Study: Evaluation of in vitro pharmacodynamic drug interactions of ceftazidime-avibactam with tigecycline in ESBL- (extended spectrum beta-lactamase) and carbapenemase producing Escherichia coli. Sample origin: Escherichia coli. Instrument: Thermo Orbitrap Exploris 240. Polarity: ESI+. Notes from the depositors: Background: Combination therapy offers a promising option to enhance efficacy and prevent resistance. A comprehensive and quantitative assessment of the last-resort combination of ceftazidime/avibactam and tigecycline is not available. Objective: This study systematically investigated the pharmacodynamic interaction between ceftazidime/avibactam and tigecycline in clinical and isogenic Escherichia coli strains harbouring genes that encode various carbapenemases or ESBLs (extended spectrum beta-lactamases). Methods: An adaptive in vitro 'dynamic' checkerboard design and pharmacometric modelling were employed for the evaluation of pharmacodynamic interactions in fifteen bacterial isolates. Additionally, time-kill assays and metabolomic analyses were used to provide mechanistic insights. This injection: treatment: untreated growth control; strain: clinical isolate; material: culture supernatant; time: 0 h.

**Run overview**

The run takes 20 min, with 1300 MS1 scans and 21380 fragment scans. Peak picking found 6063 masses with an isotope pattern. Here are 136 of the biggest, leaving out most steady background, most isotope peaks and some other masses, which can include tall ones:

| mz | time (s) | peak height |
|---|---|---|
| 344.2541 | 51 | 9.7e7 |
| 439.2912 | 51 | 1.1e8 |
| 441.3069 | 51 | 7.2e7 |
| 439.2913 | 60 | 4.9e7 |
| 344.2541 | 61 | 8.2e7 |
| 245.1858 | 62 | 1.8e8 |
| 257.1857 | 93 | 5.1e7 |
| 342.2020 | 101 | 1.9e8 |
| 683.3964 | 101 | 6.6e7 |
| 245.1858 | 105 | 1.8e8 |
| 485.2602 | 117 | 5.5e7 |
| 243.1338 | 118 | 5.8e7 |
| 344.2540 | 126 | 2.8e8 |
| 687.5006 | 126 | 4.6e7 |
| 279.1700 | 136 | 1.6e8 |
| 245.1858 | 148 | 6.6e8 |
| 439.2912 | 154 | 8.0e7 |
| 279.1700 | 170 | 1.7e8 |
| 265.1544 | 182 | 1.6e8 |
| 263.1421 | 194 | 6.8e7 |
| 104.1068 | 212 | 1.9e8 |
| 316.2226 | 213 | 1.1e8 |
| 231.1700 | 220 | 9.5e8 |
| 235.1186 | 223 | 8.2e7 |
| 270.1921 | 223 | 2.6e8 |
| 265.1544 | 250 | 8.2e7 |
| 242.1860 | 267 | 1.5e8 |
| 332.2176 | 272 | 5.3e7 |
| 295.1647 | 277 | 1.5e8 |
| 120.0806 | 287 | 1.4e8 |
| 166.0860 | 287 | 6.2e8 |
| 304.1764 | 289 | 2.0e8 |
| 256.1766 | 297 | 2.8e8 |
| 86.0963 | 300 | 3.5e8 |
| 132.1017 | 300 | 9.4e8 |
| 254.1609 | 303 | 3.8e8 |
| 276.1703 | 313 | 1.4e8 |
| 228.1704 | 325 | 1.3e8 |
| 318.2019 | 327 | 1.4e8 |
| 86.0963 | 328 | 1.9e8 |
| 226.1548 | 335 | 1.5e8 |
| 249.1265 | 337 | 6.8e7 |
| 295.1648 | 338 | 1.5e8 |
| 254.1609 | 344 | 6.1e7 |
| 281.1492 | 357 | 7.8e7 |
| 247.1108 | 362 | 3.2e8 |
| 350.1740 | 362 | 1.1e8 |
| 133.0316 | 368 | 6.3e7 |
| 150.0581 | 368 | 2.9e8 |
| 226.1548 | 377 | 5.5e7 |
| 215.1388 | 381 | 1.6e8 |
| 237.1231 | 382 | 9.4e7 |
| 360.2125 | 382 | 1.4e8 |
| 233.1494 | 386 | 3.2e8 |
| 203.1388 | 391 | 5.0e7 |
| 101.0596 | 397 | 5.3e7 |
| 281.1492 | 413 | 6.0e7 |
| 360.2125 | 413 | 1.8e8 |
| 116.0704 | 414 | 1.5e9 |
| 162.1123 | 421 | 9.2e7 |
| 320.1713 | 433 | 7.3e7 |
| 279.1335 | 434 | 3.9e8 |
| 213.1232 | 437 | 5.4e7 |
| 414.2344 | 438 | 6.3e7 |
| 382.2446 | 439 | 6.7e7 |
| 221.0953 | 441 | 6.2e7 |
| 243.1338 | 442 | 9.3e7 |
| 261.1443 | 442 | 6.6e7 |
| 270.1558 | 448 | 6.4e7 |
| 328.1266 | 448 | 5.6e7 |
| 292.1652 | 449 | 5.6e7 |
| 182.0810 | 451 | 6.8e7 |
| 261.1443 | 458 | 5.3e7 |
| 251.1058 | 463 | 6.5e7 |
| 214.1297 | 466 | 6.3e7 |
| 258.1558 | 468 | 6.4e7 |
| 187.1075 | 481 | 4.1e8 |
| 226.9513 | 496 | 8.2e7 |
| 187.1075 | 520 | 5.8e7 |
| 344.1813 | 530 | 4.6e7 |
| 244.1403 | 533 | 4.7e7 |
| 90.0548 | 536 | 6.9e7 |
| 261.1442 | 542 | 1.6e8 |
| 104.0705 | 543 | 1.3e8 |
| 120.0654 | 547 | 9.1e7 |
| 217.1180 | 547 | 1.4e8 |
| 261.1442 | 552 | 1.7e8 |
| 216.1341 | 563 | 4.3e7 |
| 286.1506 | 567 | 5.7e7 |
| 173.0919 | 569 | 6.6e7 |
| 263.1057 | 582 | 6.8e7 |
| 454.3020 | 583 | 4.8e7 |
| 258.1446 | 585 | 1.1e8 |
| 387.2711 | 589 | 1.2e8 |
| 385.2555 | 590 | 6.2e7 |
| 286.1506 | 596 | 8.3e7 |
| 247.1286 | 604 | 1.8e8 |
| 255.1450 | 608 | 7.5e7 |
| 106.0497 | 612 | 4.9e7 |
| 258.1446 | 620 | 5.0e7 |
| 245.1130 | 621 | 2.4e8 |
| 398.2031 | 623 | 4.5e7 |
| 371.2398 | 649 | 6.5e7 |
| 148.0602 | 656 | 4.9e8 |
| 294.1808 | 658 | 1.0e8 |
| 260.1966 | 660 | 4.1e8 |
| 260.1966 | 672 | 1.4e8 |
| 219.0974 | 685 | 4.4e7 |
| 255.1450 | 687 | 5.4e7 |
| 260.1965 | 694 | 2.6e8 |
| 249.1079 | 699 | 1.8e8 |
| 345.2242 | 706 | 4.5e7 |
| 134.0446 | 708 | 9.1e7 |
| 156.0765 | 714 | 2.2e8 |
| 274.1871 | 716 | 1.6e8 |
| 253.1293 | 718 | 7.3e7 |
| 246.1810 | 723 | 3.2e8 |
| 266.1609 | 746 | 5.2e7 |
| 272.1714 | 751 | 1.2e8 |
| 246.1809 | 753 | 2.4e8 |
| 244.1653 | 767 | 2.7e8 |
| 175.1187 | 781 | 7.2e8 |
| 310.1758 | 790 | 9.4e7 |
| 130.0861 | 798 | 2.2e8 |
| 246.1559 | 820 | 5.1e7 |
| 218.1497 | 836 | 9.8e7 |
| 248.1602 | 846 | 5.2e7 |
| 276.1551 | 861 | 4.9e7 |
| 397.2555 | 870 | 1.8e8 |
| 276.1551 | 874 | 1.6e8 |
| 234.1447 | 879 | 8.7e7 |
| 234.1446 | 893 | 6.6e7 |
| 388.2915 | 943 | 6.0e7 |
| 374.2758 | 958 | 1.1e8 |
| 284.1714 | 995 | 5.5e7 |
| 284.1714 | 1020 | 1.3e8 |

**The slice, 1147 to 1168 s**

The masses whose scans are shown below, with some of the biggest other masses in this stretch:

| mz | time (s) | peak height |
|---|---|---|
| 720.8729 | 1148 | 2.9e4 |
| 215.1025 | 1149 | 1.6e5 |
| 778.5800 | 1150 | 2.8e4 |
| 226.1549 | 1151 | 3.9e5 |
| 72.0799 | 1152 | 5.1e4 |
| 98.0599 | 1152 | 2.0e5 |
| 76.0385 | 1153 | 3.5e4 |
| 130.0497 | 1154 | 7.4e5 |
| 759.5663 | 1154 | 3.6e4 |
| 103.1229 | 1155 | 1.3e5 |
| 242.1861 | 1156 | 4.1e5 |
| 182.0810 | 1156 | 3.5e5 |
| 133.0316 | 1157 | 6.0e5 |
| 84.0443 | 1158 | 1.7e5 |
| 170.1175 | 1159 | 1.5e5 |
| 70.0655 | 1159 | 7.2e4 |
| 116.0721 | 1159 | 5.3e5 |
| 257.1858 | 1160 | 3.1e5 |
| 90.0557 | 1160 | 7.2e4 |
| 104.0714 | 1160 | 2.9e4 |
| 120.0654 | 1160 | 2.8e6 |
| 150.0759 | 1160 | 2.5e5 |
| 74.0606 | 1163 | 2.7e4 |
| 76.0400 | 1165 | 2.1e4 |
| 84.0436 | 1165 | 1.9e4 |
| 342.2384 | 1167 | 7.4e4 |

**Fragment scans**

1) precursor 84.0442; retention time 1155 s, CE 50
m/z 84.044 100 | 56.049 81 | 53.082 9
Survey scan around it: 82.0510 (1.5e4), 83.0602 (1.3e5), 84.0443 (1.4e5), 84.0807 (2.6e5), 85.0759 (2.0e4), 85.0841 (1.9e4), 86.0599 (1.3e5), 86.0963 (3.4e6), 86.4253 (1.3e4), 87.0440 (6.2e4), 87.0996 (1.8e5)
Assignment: Ion formula C4H6NO+; adduct and structure open. This scan alone may not settle the call. Estimated probability 0.98. The spectrum may be mixed.
Assigned peaks:
56.049 C3H6N+ loss of CO
84.044 C4H6NO+ precursor

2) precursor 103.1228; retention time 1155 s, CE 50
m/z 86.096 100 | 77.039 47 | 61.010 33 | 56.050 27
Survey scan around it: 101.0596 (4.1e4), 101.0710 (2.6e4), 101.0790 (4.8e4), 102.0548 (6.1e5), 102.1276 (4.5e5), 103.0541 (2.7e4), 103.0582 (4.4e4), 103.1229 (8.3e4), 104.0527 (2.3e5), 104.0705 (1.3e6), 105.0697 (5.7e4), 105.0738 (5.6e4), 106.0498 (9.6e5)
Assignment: Likely formula C5H14N2 ([M+H]+, ion C5H15N2+). Estimated probability 0.85. Likely class: Organonitrogen compounds.
Chance of each structure for C5H14N2 [M+H]+:
12% Dimethylaminopropylamine, CN(C)CCCN
12% Cadaverine, NCCCCCN
76% something else
Assigned peaks:
56.050 C3H6N+
86.096 C5H12N+ loss of NH3

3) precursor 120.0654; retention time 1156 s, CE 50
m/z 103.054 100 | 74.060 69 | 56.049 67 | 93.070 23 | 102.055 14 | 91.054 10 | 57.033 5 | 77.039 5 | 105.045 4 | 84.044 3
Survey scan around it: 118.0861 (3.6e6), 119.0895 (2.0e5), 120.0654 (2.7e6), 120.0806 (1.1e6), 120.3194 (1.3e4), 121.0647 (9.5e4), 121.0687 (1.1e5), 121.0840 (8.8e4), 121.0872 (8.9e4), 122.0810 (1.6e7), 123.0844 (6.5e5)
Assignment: Ion formula C4H10NO3+; adduct and structure open. Estimated probability 1.00. Likely class: Carboxylic acids and derivatives.
Assigned peaks:
56.049 C3H6N+ loss of CH2O2 + H2O
57.033 C3H5O+ loss of CH5NO2
74.060 C3H8NO+ loss of CH2O2
102.055 C4H8NO2+ loss of H2O

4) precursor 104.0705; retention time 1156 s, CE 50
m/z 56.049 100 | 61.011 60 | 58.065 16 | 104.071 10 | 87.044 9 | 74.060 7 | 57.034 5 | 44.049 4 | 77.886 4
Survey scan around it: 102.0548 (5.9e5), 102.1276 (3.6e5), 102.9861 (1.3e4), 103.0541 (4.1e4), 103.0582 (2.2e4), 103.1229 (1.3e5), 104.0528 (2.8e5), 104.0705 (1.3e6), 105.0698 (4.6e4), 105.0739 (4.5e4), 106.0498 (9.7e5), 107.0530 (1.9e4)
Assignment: Likely formula C4H9NO2 ([M+H]+, ion C4H10NO2+). Estimated probability 0.86.
Chance of each structure for C4H9NO2 [M+H]+:
11% (3-aminooxetan-3-yl)methanol, NC1(CO)COC1
89% something else
Assigned peaks:
44.049 C2H6N+ loss of C2H4O2
56.049 C3H6N+ loss of CH4O2
57.034 C3H5O+ loss of CH5NO
58.065 C3H8N+ loss of CH2O2
74.060 C3H8NO+ loss of CH2O
87.044 C4H7O2+ loss of NH3
104.071 C4H10NO2+ precursor

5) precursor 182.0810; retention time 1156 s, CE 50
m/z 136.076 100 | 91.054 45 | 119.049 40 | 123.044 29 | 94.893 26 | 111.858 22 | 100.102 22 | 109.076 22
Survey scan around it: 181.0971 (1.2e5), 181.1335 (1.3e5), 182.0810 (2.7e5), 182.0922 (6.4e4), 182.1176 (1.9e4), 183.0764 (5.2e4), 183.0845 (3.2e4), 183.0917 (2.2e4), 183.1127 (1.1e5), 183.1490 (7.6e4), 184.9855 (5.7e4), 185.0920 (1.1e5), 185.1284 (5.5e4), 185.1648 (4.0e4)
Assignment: Likely Tyrosine, NC(Cc1ccc(O)cc1)C(=O)O (C9H11NO3, [M+H]+). Estimated probability 0.90. Likely class: Carboxylic acids and derivatives.
Chance of each structure for C9H11NO3 [M+H]+:
90% Tyrosine, NC(Cc1ccc(O)cc1)C(=O)O
10% something else
Assigned peaks:
91.054 C7H7+ benzyl/tropylium
119.049 C8H7O+ loss of CH5NO2
123.044 C7H7O2+ loss of C2H5NO
136.076 C8H10NO+ tyrosine immonium

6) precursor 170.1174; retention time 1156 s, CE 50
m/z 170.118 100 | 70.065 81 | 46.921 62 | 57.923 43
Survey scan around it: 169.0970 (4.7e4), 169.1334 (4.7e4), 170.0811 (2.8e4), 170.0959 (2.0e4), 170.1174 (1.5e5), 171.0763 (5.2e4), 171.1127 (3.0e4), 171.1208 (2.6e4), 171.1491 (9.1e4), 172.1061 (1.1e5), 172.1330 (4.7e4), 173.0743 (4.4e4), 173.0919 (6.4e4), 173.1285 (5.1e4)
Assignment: Likely formula C9H15NO2 ([M+H]+, ion C9H16NO2+).

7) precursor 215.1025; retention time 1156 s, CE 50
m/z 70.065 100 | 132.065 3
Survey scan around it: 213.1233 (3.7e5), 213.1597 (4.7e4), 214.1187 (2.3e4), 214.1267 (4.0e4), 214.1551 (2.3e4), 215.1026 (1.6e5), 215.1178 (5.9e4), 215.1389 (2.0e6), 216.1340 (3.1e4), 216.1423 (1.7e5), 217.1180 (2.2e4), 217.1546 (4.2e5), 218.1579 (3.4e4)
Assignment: Likely formula C9H14N2O4 ([M+H]+, ion C9H15N2O4+). Estimated probability 0.88. Likely class: Carboxylic acids and derivatives. The spectrum may be mixed.
Assigned peaks:
70.065 C4H8N+ loss of C5H7NO4

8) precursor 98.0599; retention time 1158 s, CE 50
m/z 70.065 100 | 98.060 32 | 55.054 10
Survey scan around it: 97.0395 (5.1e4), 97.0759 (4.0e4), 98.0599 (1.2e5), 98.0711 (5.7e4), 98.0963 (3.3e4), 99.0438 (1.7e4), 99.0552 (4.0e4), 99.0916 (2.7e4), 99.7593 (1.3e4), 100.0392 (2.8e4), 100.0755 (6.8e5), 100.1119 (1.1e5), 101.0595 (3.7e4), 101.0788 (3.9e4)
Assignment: Ion formula C5H8NO+; adduct and structure open. Estimated probability 1.00.
Chance of each structure for C5H9NO2 [M+H-H2O]+:
18% Proline, O=C(O)C1CCCN1
82% something else
Assigned peaks:
55.054 C4H7+ loss of HNCO
70.065 C4H8N+ loss of CO
98.060 C5H8NO+ precursor

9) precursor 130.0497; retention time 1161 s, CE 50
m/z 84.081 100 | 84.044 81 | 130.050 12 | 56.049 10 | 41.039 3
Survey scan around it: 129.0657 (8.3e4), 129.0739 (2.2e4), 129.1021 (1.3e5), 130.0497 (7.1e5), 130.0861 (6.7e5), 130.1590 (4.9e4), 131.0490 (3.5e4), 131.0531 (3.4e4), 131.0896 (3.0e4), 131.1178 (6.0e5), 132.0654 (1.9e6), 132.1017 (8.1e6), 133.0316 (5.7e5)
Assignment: Ion formula C5H8NO3+; adduct and structure open. The spectrum may be mixed.

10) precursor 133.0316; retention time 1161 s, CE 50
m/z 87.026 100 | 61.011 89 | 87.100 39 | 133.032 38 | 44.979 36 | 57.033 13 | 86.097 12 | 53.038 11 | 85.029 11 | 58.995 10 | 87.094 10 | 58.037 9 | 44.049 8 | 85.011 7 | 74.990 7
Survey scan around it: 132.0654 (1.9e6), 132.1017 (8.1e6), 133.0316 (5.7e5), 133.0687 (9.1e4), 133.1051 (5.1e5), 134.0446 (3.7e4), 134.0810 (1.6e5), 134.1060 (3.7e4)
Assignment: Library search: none. Formula: undetermined. Losses from the precursor: CH2O2 to 87.026. By mass alone: 85.029 C4H5O2+, 57.033 C3H5O+, 53.038 C4H5+. The spectrum may be mixed.

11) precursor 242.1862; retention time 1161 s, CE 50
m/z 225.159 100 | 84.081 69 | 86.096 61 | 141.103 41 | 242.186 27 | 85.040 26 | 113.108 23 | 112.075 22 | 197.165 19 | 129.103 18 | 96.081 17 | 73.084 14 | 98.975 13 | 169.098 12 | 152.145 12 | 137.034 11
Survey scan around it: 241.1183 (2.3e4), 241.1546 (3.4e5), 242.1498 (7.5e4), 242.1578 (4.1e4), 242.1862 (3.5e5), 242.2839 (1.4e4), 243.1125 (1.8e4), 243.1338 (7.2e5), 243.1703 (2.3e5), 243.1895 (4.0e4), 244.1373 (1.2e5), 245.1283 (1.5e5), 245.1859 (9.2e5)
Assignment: Likely formula C12H23N3O2 ([M+H]+, ion C12H24N3O2+). Estimated probability 0.73.
Chance of each structure for C12H23N3O2 [M+H]+:
23% 3-(4-aminobutyl)-6-(2-methylpropyl)piperazine-2,5-dione, CC(C)CC1NC(=O)C(CCCCN)NC1=O
4% 3-(4-aminobutyl)-6-[(2S)-butan-2-yl]piperazine-2,5-dione, CCC(C)C1NC(=O)C(CCCCN)NC1=O (in silico)
73% something else
Assigned peaks:
84.081 C5H10N+ loss of C7H14N2O2
85.040 C3H5N2O+ loss of C9H19NO
86.096 C5H12N+ loss of C7H12N2O2
96.081 C6H10N+ loss of C6H14N2O2
112.075 C6H10NO+ loss of C6H14N2O
113.108 C6H13N2+ loss of C6H11NO2
129.103 C6H13N2O+ loss of C6H11NO
141.103 C7H13N2O+ loss of C5H11NO
169.098 C8H13N2O2+ loss of C4H11N
197.165 C11H21N2O+ loss of CH3NO
225.159 C12H21N2O2+ loss of NH3
242.186 C12H24N3O2+ precursor

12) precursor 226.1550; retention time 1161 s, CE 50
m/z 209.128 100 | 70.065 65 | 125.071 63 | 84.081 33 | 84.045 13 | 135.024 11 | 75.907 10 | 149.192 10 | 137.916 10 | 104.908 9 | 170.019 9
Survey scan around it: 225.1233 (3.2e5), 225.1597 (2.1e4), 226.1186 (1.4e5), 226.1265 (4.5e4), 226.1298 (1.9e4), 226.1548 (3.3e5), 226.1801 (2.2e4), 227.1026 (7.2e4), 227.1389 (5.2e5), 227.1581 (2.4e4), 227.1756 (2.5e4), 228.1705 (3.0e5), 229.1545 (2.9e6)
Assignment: Likely formula C11H19N3O2 ([M+H]+, ion C11H20N3O2+). Estimated probability 0.79. Likely class: Carboxylic acids and derivatives.
Assigned peaks:
70.065 C4H8N+ loss of C7H12N2O2
84.045 C4H6NO+ loss of C7H14N2O
84.081 C5H10N+ loss of C6H10N2O2
125.071 C6H9N2O+ loss of C5H11NO
209.128 C11H17N2O2+ loss of NH3

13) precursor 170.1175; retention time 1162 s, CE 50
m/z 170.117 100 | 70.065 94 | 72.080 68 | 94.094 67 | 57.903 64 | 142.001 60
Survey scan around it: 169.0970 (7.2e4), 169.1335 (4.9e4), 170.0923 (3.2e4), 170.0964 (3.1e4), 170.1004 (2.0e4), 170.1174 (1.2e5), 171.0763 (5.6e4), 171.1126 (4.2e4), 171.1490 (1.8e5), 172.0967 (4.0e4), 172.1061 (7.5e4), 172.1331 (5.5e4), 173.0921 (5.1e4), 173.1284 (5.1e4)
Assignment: Likely formula C9H15NO2 ([M+H]+, ion C9H16NO2+).

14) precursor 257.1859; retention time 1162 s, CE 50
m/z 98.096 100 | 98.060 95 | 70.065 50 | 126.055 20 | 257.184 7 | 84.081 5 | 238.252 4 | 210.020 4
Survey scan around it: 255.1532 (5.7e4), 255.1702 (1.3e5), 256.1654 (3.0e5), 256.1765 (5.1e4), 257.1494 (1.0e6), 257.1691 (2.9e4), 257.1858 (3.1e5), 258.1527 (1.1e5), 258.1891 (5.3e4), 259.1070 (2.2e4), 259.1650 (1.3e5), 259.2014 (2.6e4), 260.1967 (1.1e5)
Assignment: Tentative composition C13H25N2O3+. Estimated probability 0.83. The spectrum may be mixed.
Assigned peaks:
70.065 C4H8N+ loss of C9H17NO3
84.081 C5H10N+ loss of C8H15NO3
98.060 C5H8NO+ loss of C8H17NO2
98.096 C6H12N+ loss of C7H13NO3
126.055 C6H8NO2+ loss of C7H17NO
257.184 C13H25N2O3+ precursor

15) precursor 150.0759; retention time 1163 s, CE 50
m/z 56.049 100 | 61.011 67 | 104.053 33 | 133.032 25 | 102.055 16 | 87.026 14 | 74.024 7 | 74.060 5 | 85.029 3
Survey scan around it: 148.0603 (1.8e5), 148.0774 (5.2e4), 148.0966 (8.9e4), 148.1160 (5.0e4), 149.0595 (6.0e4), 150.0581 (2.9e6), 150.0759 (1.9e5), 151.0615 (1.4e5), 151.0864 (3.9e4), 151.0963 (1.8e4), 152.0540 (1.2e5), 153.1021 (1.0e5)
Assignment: Likely formula C5H11NO4 ([M+H]+, ion C5H12NO4+). Much of the strong signal is not assigned to this ion. The spectrum may be mixed.

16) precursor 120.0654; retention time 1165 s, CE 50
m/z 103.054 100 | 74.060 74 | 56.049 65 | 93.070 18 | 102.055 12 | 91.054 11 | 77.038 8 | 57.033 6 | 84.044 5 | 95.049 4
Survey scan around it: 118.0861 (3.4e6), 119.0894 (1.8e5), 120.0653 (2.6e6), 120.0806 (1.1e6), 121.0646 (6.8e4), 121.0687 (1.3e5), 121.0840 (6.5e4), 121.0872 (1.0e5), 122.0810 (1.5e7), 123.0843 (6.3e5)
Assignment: Ion formula C4H10NO3+; adduct and structure open. Estimated probability 1.00. Likely class: Carboxylic acids and derivatives.
Assigned peaks:
56.049 C3H6N+ loss of CH2O2 + H2O
57.033 C3H5O+ loss of CH5NO2
74.060 C3H8NO+ loss of CH2O2
84.044 C4H6NO+ loss of 2 H2O
102.055 C4H8NO2+ loss of H2O

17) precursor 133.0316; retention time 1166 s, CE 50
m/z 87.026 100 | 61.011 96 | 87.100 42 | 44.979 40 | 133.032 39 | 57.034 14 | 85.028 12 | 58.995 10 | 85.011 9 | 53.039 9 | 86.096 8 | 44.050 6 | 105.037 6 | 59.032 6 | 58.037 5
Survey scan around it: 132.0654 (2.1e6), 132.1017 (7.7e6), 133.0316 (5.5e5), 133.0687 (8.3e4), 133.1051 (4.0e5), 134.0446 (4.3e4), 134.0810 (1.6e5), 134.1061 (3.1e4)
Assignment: Likely formula C5H8O2S ([M+H]+, ion C5H9O2S+). Estimated probability 0.73. The spectrum may be mixed.
Chance of each structure for C5H8O2S [M+H]+:
19% 3-methylsulfanyloxolan-2-one, CSC1CCOC1=O
81% something else
Assigned peaks:
44.979 CHS+ loss of C4H8O2
53.039 C4H5+ loss of CH4O2S
57.034 C3H5O+ loss of C2H4OS
58.995 C2H3S+ loss of C3H6O2
61.011 C2H5S+ loss of C3H4O2
85.011 C4H5S+ loss of CH4O2
85.028 C4H5O2+ loss of CH4S
87.026 C4H7S+ loss of CH2O2
105.037 C4H9OS+ loss of CO
133.032 C5H9O2S+ precursor

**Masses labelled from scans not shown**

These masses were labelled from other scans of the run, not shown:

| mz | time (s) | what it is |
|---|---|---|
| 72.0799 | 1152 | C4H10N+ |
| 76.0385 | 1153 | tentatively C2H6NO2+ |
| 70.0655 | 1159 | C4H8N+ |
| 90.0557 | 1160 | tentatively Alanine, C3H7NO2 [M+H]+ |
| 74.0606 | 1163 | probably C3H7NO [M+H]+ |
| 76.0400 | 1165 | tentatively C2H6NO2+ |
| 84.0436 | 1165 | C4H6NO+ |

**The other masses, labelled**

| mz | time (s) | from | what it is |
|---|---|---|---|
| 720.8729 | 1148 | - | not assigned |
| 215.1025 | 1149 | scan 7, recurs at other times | probably C9H14N2O4 [M+H]+ (the spectrum may be mixed) (perhaps background, or a peak's tail) |
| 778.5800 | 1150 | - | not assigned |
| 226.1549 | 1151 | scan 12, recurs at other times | probably C11H19N3O2 [M+H]+ (perhaps background, or a peak's tail) |
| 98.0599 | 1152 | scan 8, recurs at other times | C5H8NO+ (perhaps background, or a peak's tail) |
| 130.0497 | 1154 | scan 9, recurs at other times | probably C5H8NO3+ (the spectrum may be mixed) (perhaps background, or a peak's tail) |
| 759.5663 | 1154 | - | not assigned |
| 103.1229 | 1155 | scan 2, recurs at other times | probably C5H14N2 [M+H]+ (perhaps background, or a peak's tail) |
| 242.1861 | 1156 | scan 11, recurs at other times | probably C12H23N3O2 [M+H]+ (perhaps background, or a peak's tail) |
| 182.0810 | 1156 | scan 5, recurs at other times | likely Tyrosine, C9H11NO3 [M+H]+ (perhaps background, or a peak's tail) |
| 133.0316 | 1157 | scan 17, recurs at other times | probably C5H8O2S [M+H]+ (the spectrum may be mixed) (perhaps background, or a peak's tail) |
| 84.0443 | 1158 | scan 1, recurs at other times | probably C4H6NO+ (the spectrum may be mixed) (perhaps background, or a peak's tail) |
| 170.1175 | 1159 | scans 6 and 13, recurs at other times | probably C9H15NO2 [M+H]+ (perhaps background, or a peak's tail) |
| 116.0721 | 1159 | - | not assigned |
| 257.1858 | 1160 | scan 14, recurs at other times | tentatively C13H25N2O3+ (the spectrum may be mixed) (perhaps background, or a peak's tail) |
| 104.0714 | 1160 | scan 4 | probably C4H9NO2 [M+H]+ |
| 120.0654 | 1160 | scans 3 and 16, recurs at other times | C4H10NO3+ (perhaps background, or a peak's tail) |
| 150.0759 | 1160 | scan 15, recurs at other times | probably C5H11NO4 [M+H]+ (the spectrum may be mixed) (perhaps background, or a peak's tail) |
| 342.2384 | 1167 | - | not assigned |